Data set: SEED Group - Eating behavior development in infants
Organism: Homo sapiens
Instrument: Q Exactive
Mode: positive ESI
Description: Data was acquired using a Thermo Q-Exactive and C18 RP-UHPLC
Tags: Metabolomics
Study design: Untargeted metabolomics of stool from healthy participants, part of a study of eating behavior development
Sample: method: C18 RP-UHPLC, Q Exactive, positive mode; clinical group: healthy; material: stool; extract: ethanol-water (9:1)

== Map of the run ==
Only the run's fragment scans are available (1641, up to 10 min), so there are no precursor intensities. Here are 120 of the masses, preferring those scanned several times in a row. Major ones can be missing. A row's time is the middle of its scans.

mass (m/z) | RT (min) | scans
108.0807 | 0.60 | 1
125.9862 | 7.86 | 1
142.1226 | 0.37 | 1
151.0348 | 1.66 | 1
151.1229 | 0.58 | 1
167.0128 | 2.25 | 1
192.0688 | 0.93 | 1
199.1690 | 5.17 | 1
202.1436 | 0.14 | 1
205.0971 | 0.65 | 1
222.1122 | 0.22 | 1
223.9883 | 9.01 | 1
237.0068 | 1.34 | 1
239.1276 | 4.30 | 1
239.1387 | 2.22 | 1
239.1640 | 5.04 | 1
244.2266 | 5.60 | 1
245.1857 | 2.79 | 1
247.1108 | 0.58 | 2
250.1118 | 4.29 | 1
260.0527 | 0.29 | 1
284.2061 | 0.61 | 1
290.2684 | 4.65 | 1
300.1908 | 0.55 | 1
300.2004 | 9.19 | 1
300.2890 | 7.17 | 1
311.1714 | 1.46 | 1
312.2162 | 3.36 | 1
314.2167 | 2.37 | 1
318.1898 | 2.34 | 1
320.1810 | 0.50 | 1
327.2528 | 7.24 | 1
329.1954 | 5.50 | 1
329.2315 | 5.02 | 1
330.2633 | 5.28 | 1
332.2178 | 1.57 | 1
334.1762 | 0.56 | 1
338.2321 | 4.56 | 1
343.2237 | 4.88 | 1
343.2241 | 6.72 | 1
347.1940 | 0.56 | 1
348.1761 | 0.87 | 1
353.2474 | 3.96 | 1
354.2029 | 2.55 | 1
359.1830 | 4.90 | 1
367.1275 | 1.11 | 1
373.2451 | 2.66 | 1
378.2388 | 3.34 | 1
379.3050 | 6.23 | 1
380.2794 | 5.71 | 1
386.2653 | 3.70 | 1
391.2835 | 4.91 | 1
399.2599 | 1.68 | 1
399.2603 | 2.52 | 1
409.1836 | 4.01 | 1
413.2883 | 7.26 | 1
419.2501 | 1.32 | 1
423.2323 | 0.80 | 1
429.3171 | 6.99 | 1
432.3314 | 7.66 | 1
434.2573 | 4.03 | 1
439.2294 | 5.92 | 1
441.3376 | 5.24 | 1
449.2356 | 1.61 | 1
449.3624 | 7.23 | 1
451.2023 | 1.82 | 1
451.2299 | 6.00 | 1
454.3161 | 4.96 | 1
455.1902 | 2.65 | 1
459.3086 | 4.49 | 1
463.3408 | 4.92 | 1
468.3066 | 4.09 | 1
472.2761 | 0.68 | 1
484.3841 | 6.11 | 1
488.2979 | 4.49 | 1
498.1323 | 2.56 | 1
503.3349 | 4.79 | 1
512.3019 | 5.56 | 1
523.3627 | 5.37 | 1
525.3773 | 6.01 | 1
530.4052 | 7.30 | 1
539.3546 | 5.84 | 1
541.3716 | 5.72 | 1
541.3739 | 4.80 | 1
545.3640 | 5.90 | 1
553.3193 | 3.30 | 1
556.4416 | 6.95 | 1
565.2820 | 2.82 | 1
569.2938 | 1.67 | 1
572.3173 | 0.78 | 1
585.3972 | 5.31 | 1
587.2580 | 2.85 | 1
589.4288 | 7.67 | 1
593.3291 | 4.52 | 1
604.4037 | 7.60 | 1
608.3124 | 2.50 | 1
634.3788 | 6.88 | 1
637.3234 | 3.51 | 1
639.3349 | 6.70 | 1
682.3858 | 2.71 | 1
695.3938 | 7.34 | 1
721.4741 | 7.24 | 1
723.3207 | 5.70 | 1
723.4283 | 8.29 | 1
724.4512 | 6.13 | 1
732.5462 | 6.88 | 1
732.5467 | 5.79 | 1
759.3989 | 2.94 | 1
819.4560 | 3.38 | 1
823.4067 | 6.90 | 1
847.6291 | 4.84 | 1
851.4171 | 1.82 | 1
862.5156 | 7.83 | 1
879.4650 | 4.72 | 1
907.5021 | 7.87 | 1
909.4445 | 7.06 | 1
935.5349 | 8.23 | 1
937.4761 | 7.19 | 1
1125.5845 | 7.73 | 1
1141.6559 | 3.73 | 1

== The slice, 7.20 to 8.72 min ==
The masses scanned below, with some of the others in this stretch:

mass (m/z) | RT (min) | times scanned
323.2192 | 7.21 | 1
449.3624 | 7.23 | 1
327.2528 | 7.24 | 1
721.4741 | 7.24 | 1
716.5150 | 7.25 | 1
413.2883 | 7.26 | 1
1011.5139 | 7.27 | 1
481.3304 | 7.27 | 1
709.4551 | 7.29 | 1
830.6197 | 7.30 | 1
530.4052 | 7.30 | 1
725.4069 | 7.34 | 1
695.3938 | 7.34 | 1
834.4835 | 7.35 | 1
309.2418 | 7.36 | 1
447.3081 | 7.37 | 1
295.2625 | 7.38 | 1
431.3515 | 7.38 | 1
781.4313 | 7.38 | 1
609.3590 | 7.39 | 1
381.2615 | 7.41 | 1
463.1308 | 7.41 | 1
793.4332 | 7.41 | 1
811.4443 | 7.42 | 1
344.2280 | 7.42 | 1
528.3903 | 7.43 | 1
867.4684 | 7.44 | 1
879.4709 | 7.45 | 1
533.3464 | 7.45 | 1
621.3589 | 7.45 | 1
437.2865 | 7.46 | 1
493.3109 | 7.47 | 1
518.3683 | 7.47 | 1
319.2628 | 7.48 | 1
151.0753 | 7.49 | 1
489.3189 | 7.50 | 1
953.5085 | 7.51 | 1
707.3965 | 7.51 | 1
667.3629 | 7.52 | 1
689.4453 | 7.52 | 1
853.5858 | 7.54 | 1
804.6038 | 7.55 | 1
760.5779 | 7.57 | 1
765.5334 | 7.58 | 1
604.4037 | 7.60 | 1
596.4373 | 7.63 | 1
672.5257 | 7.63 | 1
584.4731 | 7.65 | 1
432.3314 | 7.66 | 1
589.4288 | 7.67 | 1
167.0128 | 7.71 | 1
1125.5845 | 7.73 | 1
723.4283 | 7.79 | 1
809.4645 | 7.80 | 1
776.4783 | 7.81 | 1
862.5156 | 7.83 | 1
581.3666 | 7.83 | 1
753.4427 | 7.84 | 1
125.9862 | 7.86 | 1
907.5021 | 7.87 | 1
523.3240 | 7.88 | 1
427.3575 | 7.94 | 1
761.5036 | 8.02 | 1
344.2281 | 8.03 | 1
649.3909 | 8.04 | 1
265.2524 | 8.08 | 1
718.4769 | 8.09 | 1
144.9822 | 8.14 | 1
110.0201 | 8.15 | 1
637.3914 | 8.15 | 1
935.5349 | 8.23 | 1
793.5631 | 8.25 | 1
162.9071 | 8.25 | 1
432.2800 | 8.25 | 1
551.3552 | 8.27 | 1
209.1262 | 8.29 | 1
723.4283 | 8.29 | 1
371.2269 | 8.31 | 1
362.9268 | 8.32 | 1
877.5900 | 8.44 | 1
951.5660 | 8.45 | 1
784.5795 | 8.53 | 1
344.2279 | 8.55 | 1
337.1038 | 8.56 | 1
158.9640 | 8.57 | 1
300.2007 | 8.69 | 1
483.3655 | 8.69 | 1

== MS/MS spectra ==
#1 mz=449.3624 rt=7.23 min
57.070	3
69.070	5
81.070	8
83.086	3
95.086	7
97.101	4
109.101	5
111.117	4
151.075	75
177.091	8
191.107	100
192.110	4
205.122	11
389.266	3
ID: Best ion formula, uncertain: C28H49O4+. Estimated probability 0.69.
Peak formulas, by exact mass:
205.122 C13H17O2+
191.107 C12H15O2+
177.091 C11H13O2+
151.075 C9H11O2+
111.117 C8H15+
109.101 C8H13+
95.086 C7H11+
81.070 C6H9+
69.070 C5H9+

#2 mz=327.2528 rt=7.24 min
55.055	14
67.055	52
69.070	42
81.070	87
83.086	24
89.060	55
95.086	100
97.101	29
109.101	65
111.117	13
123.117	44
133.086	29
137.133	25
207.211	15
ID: Ion C19H35O4+, likely [M+H]+ of C19H34O4; structure open. Estimated probability 0.94.
Peak formulas, by exact mass:
207.211 C15H27+ (C4H8O4 lost)
137.133 C10H17+ (C9H18O4 lost)
123.117 C9H15+
111.117 C8H15+
109.101 C8H13+
97.101 C7H13+
95.086 C7H11+
83.086 C6H11+
81.070 C6H9+
69.070 C5H9+
67.055 C5H7+
55.055 C4H7+

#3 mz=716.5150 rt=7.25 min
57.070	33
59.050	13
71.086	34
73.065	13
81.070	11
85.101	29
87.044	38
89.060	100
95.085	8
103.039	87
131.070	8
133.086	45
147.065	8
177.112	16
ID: Ion C35H74NO13+, likely [M+NH4]+ of C35H70O13; structure open. Estimated probability 0.91.
Peak formulas, by exact mass:
177.112 C8H17O4+
147.065 C6H11O4+
133.086 C6H13O3+
131.070 C6H11O3+
103.039 C4H7O3+
95.085 C7H11+
89.060 C4H9O2+
87.044 C4H7O2+
85.101 C6H13+
81.070 C6H9+
73.065 C4H9O+
71.086 C5H11+
59.050 C3H7O+
57.070 C4H9+
Structure candidates for C35H70O13 [M+NH4]+, most likely first:
CCCCCCCCCCCCCOCCOCCOCCOCCOCCOCCOCCOCCOCCOCCOCC(=O)O, p=49%
none of these, p=51%

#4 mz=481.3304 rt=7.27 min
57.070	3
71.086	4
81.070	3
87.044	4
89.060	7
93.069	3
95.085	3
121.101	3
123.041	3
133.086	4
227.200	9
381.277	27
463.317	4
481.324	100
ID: Fragments with one fitting formula: 133.086 C6H13O3+, 121.101 C9H13+, 95.085 C7H11+, 93.069 C7H9+, 89.060 C4H9O2+, 87.044 C4H7O2+, 81.070 C6H9+, 71.086 C5H11+, 57.070 C4H9+. Commonly read as 89.060 (polyethylene glycol unit), though other structures fit.

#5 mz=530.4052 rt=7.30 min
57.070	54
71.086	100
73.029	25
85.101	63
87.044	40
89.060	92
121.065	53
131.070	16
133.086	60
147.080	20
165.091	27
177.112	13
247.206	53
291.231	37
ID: Ion C29H56NO7+, likely [M+NH4]+ of C29H52O7; structure open. Estimated probability 0.98.
Peak formulas, by exact mass:
291.231 C19H31O2+
247.206 C17H27O+
165.091 C10H13O2+
147.080 C10H11O+
131.070 C6H11O3+
121.065 C8H9O+
87.044 C4H7O2+
85.101 C6H13+
73.029 C3H5O2+
71.086 C5H11+
57.070 C4H9+
Structure candidates for C29H52O7 [M+NH4]+, most likely first:
CCCCCCCCCc1ccc(OCCOCCOCCOCCOCCOCCOCC)cc1, p=6%
CCCCCCCCCCCc1ccc(OCCOCCOCCOCCOCCOCCO)cc1 (in silico), p=5%
none of these, p=89%

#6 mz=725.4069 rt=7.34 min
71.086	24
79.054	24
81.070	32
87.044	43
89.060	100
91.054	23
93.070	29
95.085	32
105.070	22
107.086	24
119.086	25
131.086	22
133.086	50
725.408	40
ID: Fragments with one fitting formula: 133.086 C6H13O3+, 131.086 C10H11+, 119.086 C9H11+, 107.086 C8H11+, 105.070 C8H9+, 95.085 C7H11+, 93.070 C7H9+, 91.054 C7H7+, 89.060 C4H9O2+, 87.044 C4H7O2+, 81.070 C6H9+, 79.054 C6H7+, 71.086 C5H11+. Commonly read as 133.086 (polyethylene glycol unit), 91.054 (benzyl or tropylium), 89.060 (polyethylene glycol unit), though other structures fit. Ranked ion formulas (unconfirmed): C33H61N2O15+ 0.24.

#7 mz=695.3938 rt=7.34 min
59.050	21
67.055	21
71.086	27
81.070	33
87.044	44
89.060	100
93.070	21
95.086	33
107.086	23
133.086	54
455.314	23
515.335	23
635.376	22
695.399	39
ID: Fragments with one fitting formula: 133.086 C6H13O3+, 107.086 C8H11+, 95.086 C7H11+, 93.070 C7H9+, 89.060 C4H9O2+, 87.044 C4H7O2+, 81.070 C6H9+, 71.086 C5H11+, 67.055 C5H7+, 59.050 C3H7O+. Commonly read as 133.086 (polyethylene glycol unit), 89.060 (polyethylene glycol unit), though other structures fit.

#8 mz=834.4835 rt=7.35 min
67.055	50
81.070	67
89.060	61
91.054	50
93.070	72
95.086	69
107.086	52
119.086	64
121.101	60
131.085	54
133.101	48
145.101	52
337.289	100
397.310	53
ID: Fragments with one fitting formula: 145.101 C11H13+, 133.101 C10H13+, 131.085 C10H11+, 121.101 C9H13+, 119.086 C9H11+, 107.086 C8H11+, 95.086 C7H11+, 93.070 C7H9+, 91.054 C7H7+, 89.060 C4H9O2+, 81.070 C6H9+, 67.055 C5H7+. Commonly read as 91.054 (benzyl or tropylium), 89.060 (polyethylene glycol unit), though other structures fit.

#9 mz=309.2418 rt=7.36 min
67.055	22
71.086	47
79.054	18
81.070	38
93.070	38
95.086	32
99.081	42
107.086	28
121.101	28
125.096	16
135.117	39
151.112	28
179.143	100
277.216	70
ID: A weak lead: FA 18:3;O methyl ester, C19H32O3, [M+H]+. Estimated probability 0.65.
Peak formulas, by exact mass:
277.216 C18H29O2+ (CH4O lost)
179.143 C12H19O+ (C7H14O2 lost)
151.112 C10H15O+ (C9H18O2 lost)
135.117 C10H15+ (C9H18O3 lost)
125.096 C8H13O+ (C11H20O2 lost)
121.101 C9H13+ (C10H20O3 lost)
107.086 C8H11+
99.081 C6H11O+
95.086 C7H11+
93.070 C7H9+
81.070 C6H9+
79.054 C6H7+
71.086 C5H11+
67.055 C5H7+

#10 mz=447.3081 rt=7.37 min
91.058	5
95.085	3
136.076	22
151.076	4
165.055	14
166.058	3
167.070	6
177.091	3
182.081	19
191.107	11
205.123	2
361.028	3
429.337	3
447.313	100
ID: Fragments with one fitting formula: 136.076 C8H10NO+, 95.085 C7H11+. Commonly read as 136.076 (tyrosine immonium), though other structures fit.

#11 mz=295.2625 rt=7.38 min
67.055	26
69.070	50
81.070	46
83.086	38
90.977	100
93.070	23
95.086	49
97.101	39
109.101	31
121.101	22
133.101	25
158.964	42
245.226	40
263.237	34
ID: Ion C19H35O2+, likely [M+H]+ of C19H34O2; structure open. Estimated probability 0.70. Likely class: Fatty Acyls.
Peak formulas, by exact mass:
263.237 C18H31O+ (CH4O lost)
245.226 C18H29+
133.101 C10H13+
121.101 C9H13+ (C10H22O2 lost)
109.101 C8H13+ (C11H22O2 lost)
97.101 C7H13+ (C12H22O2 lost)
95.086 C7H11+
93.070 C7H9+
83.086 C6H11+
81.070 C6H9+
69.070 C5H9+
67.055 C5H7+

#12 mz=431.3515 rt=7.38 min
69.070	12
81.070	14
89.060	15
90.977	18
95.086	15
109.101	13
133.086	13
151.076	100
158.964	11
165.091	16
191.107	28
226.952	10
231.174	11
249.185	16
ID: Ion C28H47O3+, likely [M+H]+ of C28H46O3; structure open. Estimated probability 0.82. Likely class: Prenol lipids.
Peak formulas, by exact mass:
249.185 C16H25O2+ (C12H22O lost)
231.174 C16H23O+
191.107 C12H15O2+
165.091 C10H13O2+
151.076 C9H11O2+
109.101 C8H13+
95.086 C7H11+
81.070 C6H9+
69.070 C5H9+
Structure candidates for C28H46O3 [M+H]+, most likely first:
Cc1c(O)cc2c(c1C)OC(C)(CCCC(C)CCCC(C)CCC1OC1(C)C)CC2 (in silico), p=9%
Cc1cc(O)c(C)c2c1OC(C)(CCCC(C)CCCC(C)CCC1OC1(C)C)CC2 (in silico), p=5%
Cc1c(O)cc2c(c1C)OC(C)(CCCC(C)CCCC(C)CCCC(C)C=O)CC2 (in silico), p=3%
none of these, p=83%

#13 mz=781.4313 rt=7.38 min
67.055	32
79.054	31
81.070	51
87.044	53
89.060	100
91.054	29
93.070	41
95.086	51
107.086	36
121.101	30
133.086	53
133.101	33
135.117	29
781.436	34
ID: Fragments with one fitting formula: 135.117 C10H15+, 133.101 C10H13+, 133.086 C6H13O3+, 121.101 C9H13+, 107.086 C8H11+, 95.086 C7H11+, 93.070 C7H9+, 91.054 C7H7+, 89.060 C4H9O2+, 87.044 C4H7O2+, 81.070 C6H9+, 79.054 C6H7+, 67.055 C5H7+. Commonly read as 133.086 (polyethylene glycol unit), 91.054 (benzyl or tropylium), 89.060 (polyethylene glycol unit), though other structures fit.

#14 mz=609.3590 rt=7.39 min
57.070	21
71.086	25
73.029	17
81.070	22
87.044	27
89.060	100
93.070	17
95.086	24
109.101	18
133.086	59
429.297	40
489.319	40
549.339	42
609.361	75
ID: Precursor loses C2H4O2 to 549.339, C6H12O6 to 429.297. Fragments with one fitting formula: 133.086 C6H13O3+, 109.101 C8H13+, 95.086 C7H11+, 93.070 C7H9+, 89.060 C4H9O2+, 87.044 C4H7O2+, 81.070 C6H9+, 73.029 C3H5O2+, 71.086 C5H11+, 57.070 C4H9+. Commonly read as 133.086 (polyethylene glycol unit), 89.060 (polyethylene glycol unit), though other structures fit. Ranked ion formulas (unconfirmed): C28H53N2O12+ 0.16.

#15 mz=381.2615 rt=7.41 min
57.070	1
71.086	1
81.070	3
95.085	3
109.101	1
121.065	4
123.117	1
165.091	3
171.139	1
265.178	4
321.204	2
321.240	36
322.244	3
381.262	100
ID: Ion C20H38NaO5+, likely [M+Na]+ of C20H38O5; structure open. Estimated probability 0.95. Likely class: Fatty Acyls.
Peak formulas, by exact mass:
381.262 C20H38NaO5+ precursor
321.240 C18H34NaO3+ (C2H4O2 lost)
321.204 C17H30NaO4+ (C3H8O lost)
265.178 C14H26NaO3+ (C6H12O2 lost)
165.091 C10H13O2+
121.065 C8H9O+
95.085 C7H11+
81.070 C6H9+

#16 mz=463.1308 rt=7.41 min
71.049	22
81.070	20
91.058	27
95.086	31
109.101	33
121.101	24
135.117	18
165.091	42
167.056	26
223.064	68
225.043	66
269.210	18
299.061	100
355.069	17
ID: Likely siloxane background ion. Estimated probability 0.57.

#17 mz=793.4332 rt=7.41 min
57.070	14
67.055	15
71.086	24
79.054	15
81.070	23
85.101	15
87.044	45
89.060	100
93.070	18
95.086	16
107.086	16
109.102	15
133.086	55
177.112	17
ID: Fragments with one fitting formula: 133.086 C6H13O3+, 109.102 C8H13+, 107.086 C8H11+, 95.086 C7H11+, 93.070 C7H9+, 89.060 C4H9O2+, 87.044 C4H7O2+, 85.101 C6H13+, 81.070 C6H9+, 79.054 C6H7+, 71.086 C5H11+, 67.055 C5H7+, 57.070 C4H9+. Commonly read as 133.086 (polyethylene glycol unit), 89.060 (polyethylene glycol unit), though other structures fit.

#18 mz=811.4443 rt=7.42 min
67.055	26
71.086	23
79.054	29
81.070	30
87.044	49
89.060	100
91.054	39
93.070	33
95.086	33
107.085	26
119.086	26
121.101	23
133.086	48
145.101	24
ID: Fragments with one fitting formula: 145.101 C11H13+, 133.086 C6H13O3+, 121.101 C9H13+, 119.086 C9H11+, 107.085 C8H11+, 95.086 C7H11+, 93.070 C7H9+, 91.054 C7H7+, 89.060 C4H9O2+, 87.044 C4H7O2+, 81.070 C6H9+, 79.054 C6H7+, 71.086 C5H11+, 67.055 C5H7+. Commonly read as 133.086 (polyethylene glycol unit), 91.054 (benzyl or tropylium), 89.060 (polyethylene glycol unit), though other structures fit.

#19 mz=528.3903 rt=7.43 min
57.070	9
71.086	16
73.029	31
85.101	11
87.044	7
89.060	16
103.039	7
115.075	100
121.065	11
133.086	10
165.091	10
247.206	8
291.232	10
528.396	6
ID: [M+NH4]+ of C29H50O7; a weak lead is C=COCCOCCOCCOCCOCCOCCOc1ccc(CCCCCCCCC)cc1 or something close to it. Estimated probability 0.51.
Peak formulas, by exact mass:
291.232 C19H31O2+
247.206 C17H27O+
165.091 C10H13O2+
121.065 C8H9O+
115.075 C6H11O2+
103.039 C4H7O3+
87.044 C4H7O2+
85.101 C6H13+
73.029 C3H5O2+
71.086 C5H11+
57.070 C4H9+

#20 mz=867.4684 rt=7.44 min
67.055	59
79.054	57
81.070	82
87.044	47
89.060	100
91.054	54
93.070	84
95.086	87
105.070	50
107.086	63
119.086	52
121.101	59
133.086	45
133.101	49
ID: Ion C43H72NaO16+, likely [M+Na]+ of C43H72O16; structure open. This ion alone may not settle the call. Estimated probability 0.70.
Peak formulas, by exact mass:
133.101 C10H13+
133.086 C6H13O3+
121.101 C9H13+
119.086 C9H11+
107.086 C8H11+
105.070 C8H9+
95.086 C7H11+
93.070 C7H9+
91.054 C7H7+
89.060 C4H9O2+
87.044 C4H7O2+
81.070 C6H9+
79.054 C6H7+
67.055 C5H7+

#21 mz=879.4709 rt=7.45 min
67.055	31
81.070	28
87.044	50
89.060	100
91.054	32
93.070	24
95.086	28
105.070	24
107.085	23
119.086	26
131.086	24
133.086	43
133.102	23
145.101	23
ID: Best ion formula, uncertain: C44H72NaO16+. This ion alone may not settle the call. Estimated probability 0.59.
Peak formulas, by exact mass:
145.101 C11H13+
133.102 C10H13+
133.086 C6H13O3+
131.086 C10H11+
119.086 C9H11+
107.085 C8H11+
105.070 C8H9+
95.086 C7H11+
93.070 C7H9+
91.054 C7H7+
89.060 C4H9O2+
87.044 C4H7O2+
81.070 C6H9+
67.055 C5H7+

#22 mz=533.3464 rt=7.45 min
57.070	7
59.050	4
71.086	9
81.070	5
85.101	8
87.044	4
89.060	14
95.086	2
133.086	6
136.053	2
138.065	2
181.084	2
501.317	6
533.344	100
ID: Appears at about the same time as scan 19, and together they fit one molecule, C29H50O7, as [M+NH4]+ there and [M+Na]+ here. The ion is then C29H50NaO7+.
Peak formulas, by exact mass:
533.344 C29H50NaO7+ precursor
501.317 C28H46NaO6+ (CH4O lost)
181.084 C8H14NaO3+
136.053 C8H8O2+•
95.086 C7H11+
87.044 C4H7O2+
85.101 C6H13+
81.070 C6H9+
71.086 C5H11+
59.050 C3H7O+
57.070 C4H9+

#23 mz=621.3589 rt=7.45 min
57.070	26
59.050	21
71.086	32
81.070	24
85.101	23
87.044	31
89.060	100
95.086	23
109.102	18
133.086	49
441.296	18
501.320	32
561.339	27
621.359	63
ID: Precursor loses C2H4O2 to 561.339, C6H12O6 to 441.296. Fragments with one fitting formula: 133.086 C6H13O3+, 109.102 C8H13+, 95.086 C7H11+, 89.060 C4H9O2+, 87.044 C4H7O2+, 85.101 C6H13+, 81.070 C6H9+, 71.086 C5H11+, 59.050 C3H7O+, 57.070 C4H9+. Commonly read as 133.086 (polyethylene glycol unit), 89.060 (polyethylene glycol unit), though other structures fit.

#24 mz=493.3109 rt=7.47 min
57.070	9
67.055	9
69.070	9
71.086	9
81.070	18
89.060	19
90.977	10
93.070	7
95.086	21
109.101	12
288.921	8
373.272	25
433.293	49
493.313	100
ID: Ion C26H46NaO7+, likely [M+Na]+ of C26H46O7; structure open. Estimated probability 0.80.
Peak formulas, by exact mass:
493.313 C26H46NaO7+ precursor
433.293 C24H42NaO5+ (C2H4O2 lost)
373.272 C22H38NaO3+ (C4H8O4 lost)
109.101 C8H13+
95.086 C7H11+
93.070 C7H9+
81.070 C6H9+
71.086 C5H11+
69.070 C5H9+
67.055 C5H7+
57.070 C4H9+

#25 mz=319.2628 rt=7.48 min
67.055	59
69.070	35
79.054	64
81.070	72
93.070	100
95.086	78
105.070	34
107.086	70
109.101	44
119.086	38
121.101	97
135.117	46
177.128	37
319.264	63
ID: A weak lead: FA 20:3;O methyl ester, C21H36O3, [M+H-H2O]+. Estimated probability 0.71.
Peak formulas, by exact mass:
319.264 C21H35O2+ precursor
177.128 C12H17O+ (C9H18O lost)
135.117 C10H15+ (C11H20O2 lost)
121.101 C9H13+ (C12H22O2 lost)
119.086 C9H11+
109.101 C8H13+
107.086 C8H11+
105.070 C8H9+
95.086 C7H11+
93.070 C7H9+
81.070 C6H9+
79.054 C6H7+
69.070 C5H9+
67.055 C5H7+

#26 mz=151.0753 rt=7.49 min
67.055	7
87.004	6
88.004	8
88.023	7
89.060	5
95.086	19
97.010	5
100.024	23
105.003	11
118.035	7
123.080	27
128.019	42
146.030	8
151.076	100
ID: Best ion formula, uncertain: C9H11O2+.

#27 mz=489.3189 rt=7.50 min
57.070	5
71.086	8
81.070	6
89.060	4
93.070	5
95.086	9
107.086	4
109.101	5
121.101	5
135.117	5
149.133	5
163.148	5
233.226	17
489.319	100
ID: Fragments with one fitting formula: 163.148 C12H19+, 149.133 C11H17+, 135.117 C10H15+, 121.101 C9H13+, 109.101 C8H13+, 107.086 C8H11+, 95.086 C7H11+, 93.070 C7H9+, 89.060 C4H9O2+, 81.070 C6H9+, 71.086 C5H11+, 57.070 C4H9+. Commonly read as 89.060 (polyethylene glycol unit), though other structures fit. Ranked ion formulas (unconfirmed): C29H45O6+ 0.30.

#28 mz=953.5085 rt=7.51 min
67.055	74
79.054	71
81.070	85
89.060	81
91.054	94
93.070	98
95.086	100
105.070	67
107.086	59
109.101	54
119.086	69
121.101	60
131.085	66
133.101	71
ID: Ion C47H78NaO18+, likely [M+Na]+ of C47H78O18; structure open. This ion alone may not settle the call. Estimated probability 0.70.
Peak formulas, by exact mass:
133.101 C10H13+
131.085 C10H11+
121.101 C9H13+
119.086 C9H11+
109.101 C8H13+
107.086 C8H11+
105.070 C8H9+
95.086 C7H11+
93.070 C7H9+
91.054 C7H7+
89.060 C4H9O2+
81.070 C6H9+
79.054 C6H7+
67.055 C5H7+

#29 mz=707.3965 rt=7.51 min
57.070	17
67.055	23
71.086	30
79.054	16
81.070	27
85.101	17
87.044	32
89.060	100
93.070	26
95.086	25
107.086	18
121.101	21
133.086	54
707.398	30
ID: Ranked ion formulas (unconfirmed): C31H64O15P+ 0.78; C36H60NaO12+ 0.20. The first would be C31H63O15P as [M+H]+. If C31H64O15P+: fragment formulas: 133.086 C6H13O3+, 121.101 C9H13+, 107.086 C8H11+, 95.086 C7H11+, 93.070 C7H9+, 89.060 C4H9O2+, 87.044 C4H7O2+, 85.101 C6H13+, 81.070 C6H9+, 79.054 C6H7+, 71.086 C5H11+, 67.055 C5H7+, 57.070 C4H9+.

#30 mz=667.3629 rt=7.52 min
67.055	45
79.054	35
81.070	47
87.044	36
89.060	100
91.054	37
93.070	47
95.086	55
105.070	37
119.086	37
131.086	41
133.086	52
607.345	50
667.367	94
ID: Precursor loses C2H4O2 to 607.345. Fragments with one fitting formula: 133.086 C6H13O3+, 131.086 C10H11+, 119.086 C9H11+, 105.070 C8H9+, 95.086 C7H11+, 93.070 C7H9+, 91.054 C7H7+, 89.060 C4H9O2+, 87.044 C4H7O2+, 81.070 C6H9+, 79.054 C6H7+, 67.055 C5H7+. Commonly read as 133.086 (polyethylene glycol unit), 91.054 (benzyl or tropylium), 89.060 (polyethylene glycol unit), though other structures fit.

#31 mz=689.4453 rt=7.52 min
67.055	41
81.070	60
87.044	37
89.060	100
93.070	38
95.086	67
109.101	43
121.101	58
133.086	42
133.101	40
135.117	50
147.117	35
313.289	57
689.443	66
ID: Best ion formula, uncertain: C34H66NaO12+. Estimated probability 0.80.
Peak formulas, by exact mass:
689.443 C34H66NaO12+ precursor
313.289 C23H37+
147.117 C11H15+
135.117 C10H15+
133.101 C10H13+
133.086 C6H13O3+
121.101 C9H13+
109.101 C8H13+
95.086 C7H11+
93.070 C7H9+
89.060 C4H9O2+
87.044 C4H7O2+
81.070 C6H9+
67.055 C5H7+

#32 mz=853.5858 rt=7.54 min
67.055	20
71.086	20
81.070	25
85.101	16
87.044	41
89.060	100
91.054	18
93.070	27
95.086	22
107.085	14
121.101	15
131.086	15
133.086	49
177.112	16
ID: Ion C42H86NaO15+, likely [M+Na]+ of C42H86O15; structure open. This ion alone may not settle the call. Estimated probability 0.71.
Peak formulas, by exact mass:
177.112 C8H17O4+
133.086 C6H13O3+
131.086 C10H11+
121.101 C9H13+
107.085 C8H11+
95.086 C7H11+
93.070 C7H9+
91.054 C7H7+
89.060 C4H9O2+
87.044 C4H7O2+
85.101 C6H13+
81.070 C6H9+
71.086 C5H11+
67.055 C5H7+

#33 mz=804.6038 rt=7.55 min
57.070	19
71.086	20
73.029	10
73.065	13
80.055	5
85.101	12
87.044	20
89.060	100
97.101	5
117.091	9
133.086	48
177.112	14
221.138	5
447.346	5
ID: [M+NH4]+ of C40H82O14; a weak lead is CCCCCCCCCCCCCCOCCOCCOCCOCCOCCOCCOCCOCCOCCOCCOCCOCCOCCO or something close to it. Estimated probability 0.51. Likely class: Organooxygen compounds.
Peak formulas, by exact mass:
221.138 C10H21O5+
177.112 C8H17O4+
133.086 C6H13O3+
117.091 C6H13O2+
97.101 C7H13+
89.060 C4H9O2+
87.044 C4H7O2+
85.101 C6H13+
73.065 C4H9O+
73.029 C3H5O2+
71.086 C5H11+
57.070 C4H9+
Structure candidates for C40H82O14 [M+NH4]+, most likely first:
CCCCCCCCCCCCCCOCCOCCOCCOCCOCCOCCOCCOCCOCCOCCOCCOCCOCCO, p=37%
none of these, p=63%

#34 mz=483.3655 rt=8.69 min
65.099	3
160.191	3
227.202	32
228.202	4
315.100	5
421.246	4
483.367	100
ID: Ion C26H52NaO6+, likely [M+Na]+ of C26H52O6; structure open. This ion alone may not settle the call. Estimated probability 0.92.
Peak formulas, by exact mass:
483.367 C26H52NaO6+ precursor
227.202 C14H27O2+

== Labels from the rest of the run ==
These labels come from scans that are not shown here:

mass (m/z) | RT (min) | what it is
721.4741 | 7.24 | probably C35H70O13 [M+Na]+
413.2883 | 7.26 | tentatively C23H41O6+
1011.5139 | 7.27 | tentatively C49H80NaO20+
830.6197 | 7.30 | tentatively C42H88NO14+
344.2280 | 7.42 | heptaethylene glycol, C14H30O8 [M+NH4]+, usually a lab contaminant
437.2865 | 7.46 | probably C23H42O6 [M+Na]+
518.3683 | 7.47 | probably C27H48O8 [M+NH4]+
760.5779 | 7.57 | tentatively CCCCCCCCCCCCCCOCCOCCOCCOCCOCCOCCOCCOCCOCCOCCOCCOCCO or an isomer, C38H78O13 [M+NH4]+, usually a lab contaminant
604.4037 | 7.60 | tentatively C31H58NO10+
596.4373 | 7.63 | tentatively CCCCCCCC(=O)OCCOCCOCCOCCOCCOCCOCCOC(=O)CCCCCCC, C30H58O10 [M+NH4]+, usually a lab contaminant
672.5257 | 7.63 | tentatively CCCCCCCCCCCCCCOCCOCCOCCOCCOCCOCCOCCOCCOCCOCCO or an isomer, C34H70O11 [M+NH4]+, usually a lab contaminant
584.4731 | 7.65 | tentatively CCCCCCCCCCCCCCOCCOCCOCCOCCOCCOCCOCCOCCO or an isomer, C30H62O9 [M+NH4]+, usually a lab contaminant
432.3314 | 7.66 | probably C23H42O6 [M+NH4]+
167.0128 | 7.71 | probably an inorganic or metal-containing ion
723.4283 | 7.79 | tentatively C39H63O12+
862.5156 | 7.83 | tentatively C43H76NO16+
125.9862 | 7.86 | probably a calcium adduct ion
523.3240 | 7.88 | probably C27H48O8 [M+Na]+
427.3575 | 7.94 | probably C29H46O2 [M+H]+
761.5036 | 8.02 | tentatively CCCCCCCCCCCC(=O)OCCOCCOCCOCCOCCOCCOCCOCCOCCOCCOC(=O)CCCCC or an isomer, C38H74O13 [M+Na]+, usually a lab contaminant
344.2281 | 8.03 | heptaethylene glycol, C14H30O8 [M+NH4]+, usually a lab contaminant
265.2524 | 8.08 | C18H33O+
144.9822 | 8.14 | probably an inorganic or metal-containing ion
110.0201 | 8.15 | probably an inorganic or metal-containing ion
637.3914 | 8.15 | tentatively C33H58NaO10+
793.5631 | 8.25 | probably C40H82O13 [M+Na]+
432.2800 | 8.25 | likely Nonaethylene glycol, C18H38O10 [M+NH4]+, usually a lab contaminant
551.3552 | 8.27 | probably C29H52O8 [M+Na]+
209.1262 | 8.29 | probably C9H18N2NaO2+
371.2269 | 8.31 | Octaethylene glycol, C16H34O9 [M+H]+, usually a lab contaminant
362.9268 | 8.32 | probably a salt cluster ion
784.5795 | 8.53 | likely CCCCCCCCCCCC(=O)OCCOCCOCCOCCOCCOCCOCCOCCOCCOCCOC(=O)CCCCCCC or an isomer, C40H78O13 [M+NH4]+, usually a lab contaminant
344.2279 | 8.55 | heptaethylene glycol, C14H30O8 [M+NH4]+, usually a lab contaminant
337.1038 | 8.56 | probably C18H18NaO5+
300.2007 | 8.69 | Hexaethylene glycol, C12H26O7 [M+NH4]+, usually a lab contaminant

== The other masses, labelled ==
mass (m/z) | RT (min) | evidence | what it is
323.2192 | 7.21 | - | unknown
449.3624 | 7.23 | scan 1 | tentatively C28H49O4+
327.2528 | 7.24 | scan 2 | probably C19H34O4 [M+H]+
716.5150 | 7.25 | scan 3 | probably C35H70O13 [M+NH4]+
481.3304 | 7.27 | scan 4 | unknown
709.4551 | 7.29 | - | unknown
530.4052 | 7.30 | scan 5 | probably C29H52O7 [M+NH4]+
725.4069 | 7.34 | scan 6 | unknown
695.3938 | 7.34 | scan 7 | unknown
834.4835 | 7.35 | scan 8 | unknown
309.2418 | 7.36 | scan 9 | tentatively FA 18:3;O methyl ester, C19H32O3 [M+H]+
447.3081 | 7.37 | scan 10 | unknown
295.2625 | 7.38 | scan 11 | probably C19H34O2 [M+H]+
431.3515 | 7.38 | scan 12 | probably C28H46O3 [M+H]+
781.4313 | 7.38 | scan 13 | unknown
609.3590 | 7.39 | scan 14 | unknown
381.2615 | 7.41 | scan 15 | probably C20H38O5 [M+Na]+
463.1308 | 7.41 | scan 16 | probably a siloxane background ion
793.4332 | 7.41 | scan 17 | unknown
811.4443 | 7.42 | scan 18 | unknown
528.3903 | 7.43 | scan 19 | tentatively C=COCCOCCOCCOCCOCCOCCOc1ccc(CCCCCCCCC)cc1 or an isomer, C29H50O7 [M+NH4]+, usually a lab contaminant
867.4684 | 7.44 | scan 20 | probably C43H72O16 [M+Na]+
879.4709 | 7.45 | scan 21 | tentatively C44H72NaO16+
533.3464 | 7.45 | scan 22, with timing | probably [M+Na]+ of the molecule that gives 528.3903 (tentatively C=COCCOCCOCCOCCOCCOCCOc1ccc(CCCCCCCCC)cc1 or an isomer), usually a lab contaminant
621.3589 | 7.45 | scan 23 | unknown
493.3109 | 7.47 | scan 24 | probably C26H46O7 [M+Na]+
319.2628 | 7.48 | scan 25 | tentatively FA 20:3;O methyl ester, C21H36O3 [M+H-H2O]+
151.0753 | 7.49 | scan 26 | tentatively C9H11O2+
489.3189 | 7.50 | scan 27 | unknown
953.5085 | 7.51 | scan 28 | probably C47H78O18 [M+Na]+
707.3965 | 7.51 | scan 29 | unknown
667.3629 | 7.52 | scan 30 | unknown
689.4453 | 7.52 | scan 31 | tentatively C34H66NaO12+
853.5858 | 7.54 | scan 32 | probably C42H86O15 [M+Na]+
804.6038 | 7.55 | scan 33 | tentatively CCCCCCCCCCCCCCOCCOCCOCCOCCOCCOCCOCCOCCOCCOCCOCCOCCOCCO or an isomer, C40H82O14 [M+NH4]+, usually a lab contaminant
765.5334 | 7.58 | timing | probably [M+Na]+ of the molecule that gives 760.5779 (C38H78O13), usually a lab contaminant
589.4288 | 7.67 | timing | probably [M+Na]+ of the molecule that gives 584.4731 (tentatively CCCCCCCCCCCCCCOCCOCCOCCOCCOCCOCCOCCOCCO or an isomer), usually a lab contaminant
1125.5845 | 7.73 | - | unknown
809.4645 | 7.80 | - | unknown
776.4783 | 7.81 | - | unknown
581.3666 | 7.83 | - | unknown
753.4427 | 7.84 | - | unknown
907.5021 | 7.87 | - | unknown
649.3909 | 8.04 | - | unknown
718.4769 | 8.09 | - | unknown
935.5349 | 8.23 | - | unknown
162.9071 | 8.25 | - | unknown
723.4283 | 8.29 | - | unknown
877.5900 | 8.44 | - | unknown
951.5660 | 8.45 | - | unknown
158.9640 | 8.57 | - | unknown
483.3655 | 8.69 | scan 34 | probably C26H52O6 [M+Na]+

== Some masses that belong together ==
- At 7.43 min, 2 masses probably come from one molecule, tentatively C=COCCOCCOCCOCCOCCOCCOc1ccc(CCCCCCCCC)cc1 or an isomer (C29H50O7), usually a lab contaminant: 528.3903 [M+NH4]+ and 533.3464 [M+Na]+.
- At 7.57 min, 2 masses probably come from one molecule, tentatively CCCCCCCCCCCCCCOCCOCCOCCOCCOCCOCCOCCOCCOCCOCCOCCOCCO or an isomer (C38H78O13), usually a lab contaminant: 760.5779 [M+NH4]+ and 765.5334 [M+Na]+.
- At 7.65 min, 2 masses probably come from one molecule, tentatively CCCCCCCCCCCCCCOCCOCCOCCOCCOCCOCCOCCOCCO or an isomer (C30H62O9), usually a lab contaminant: 584.4731 [M+NH4]+ and 589.4288 [M+Na]+.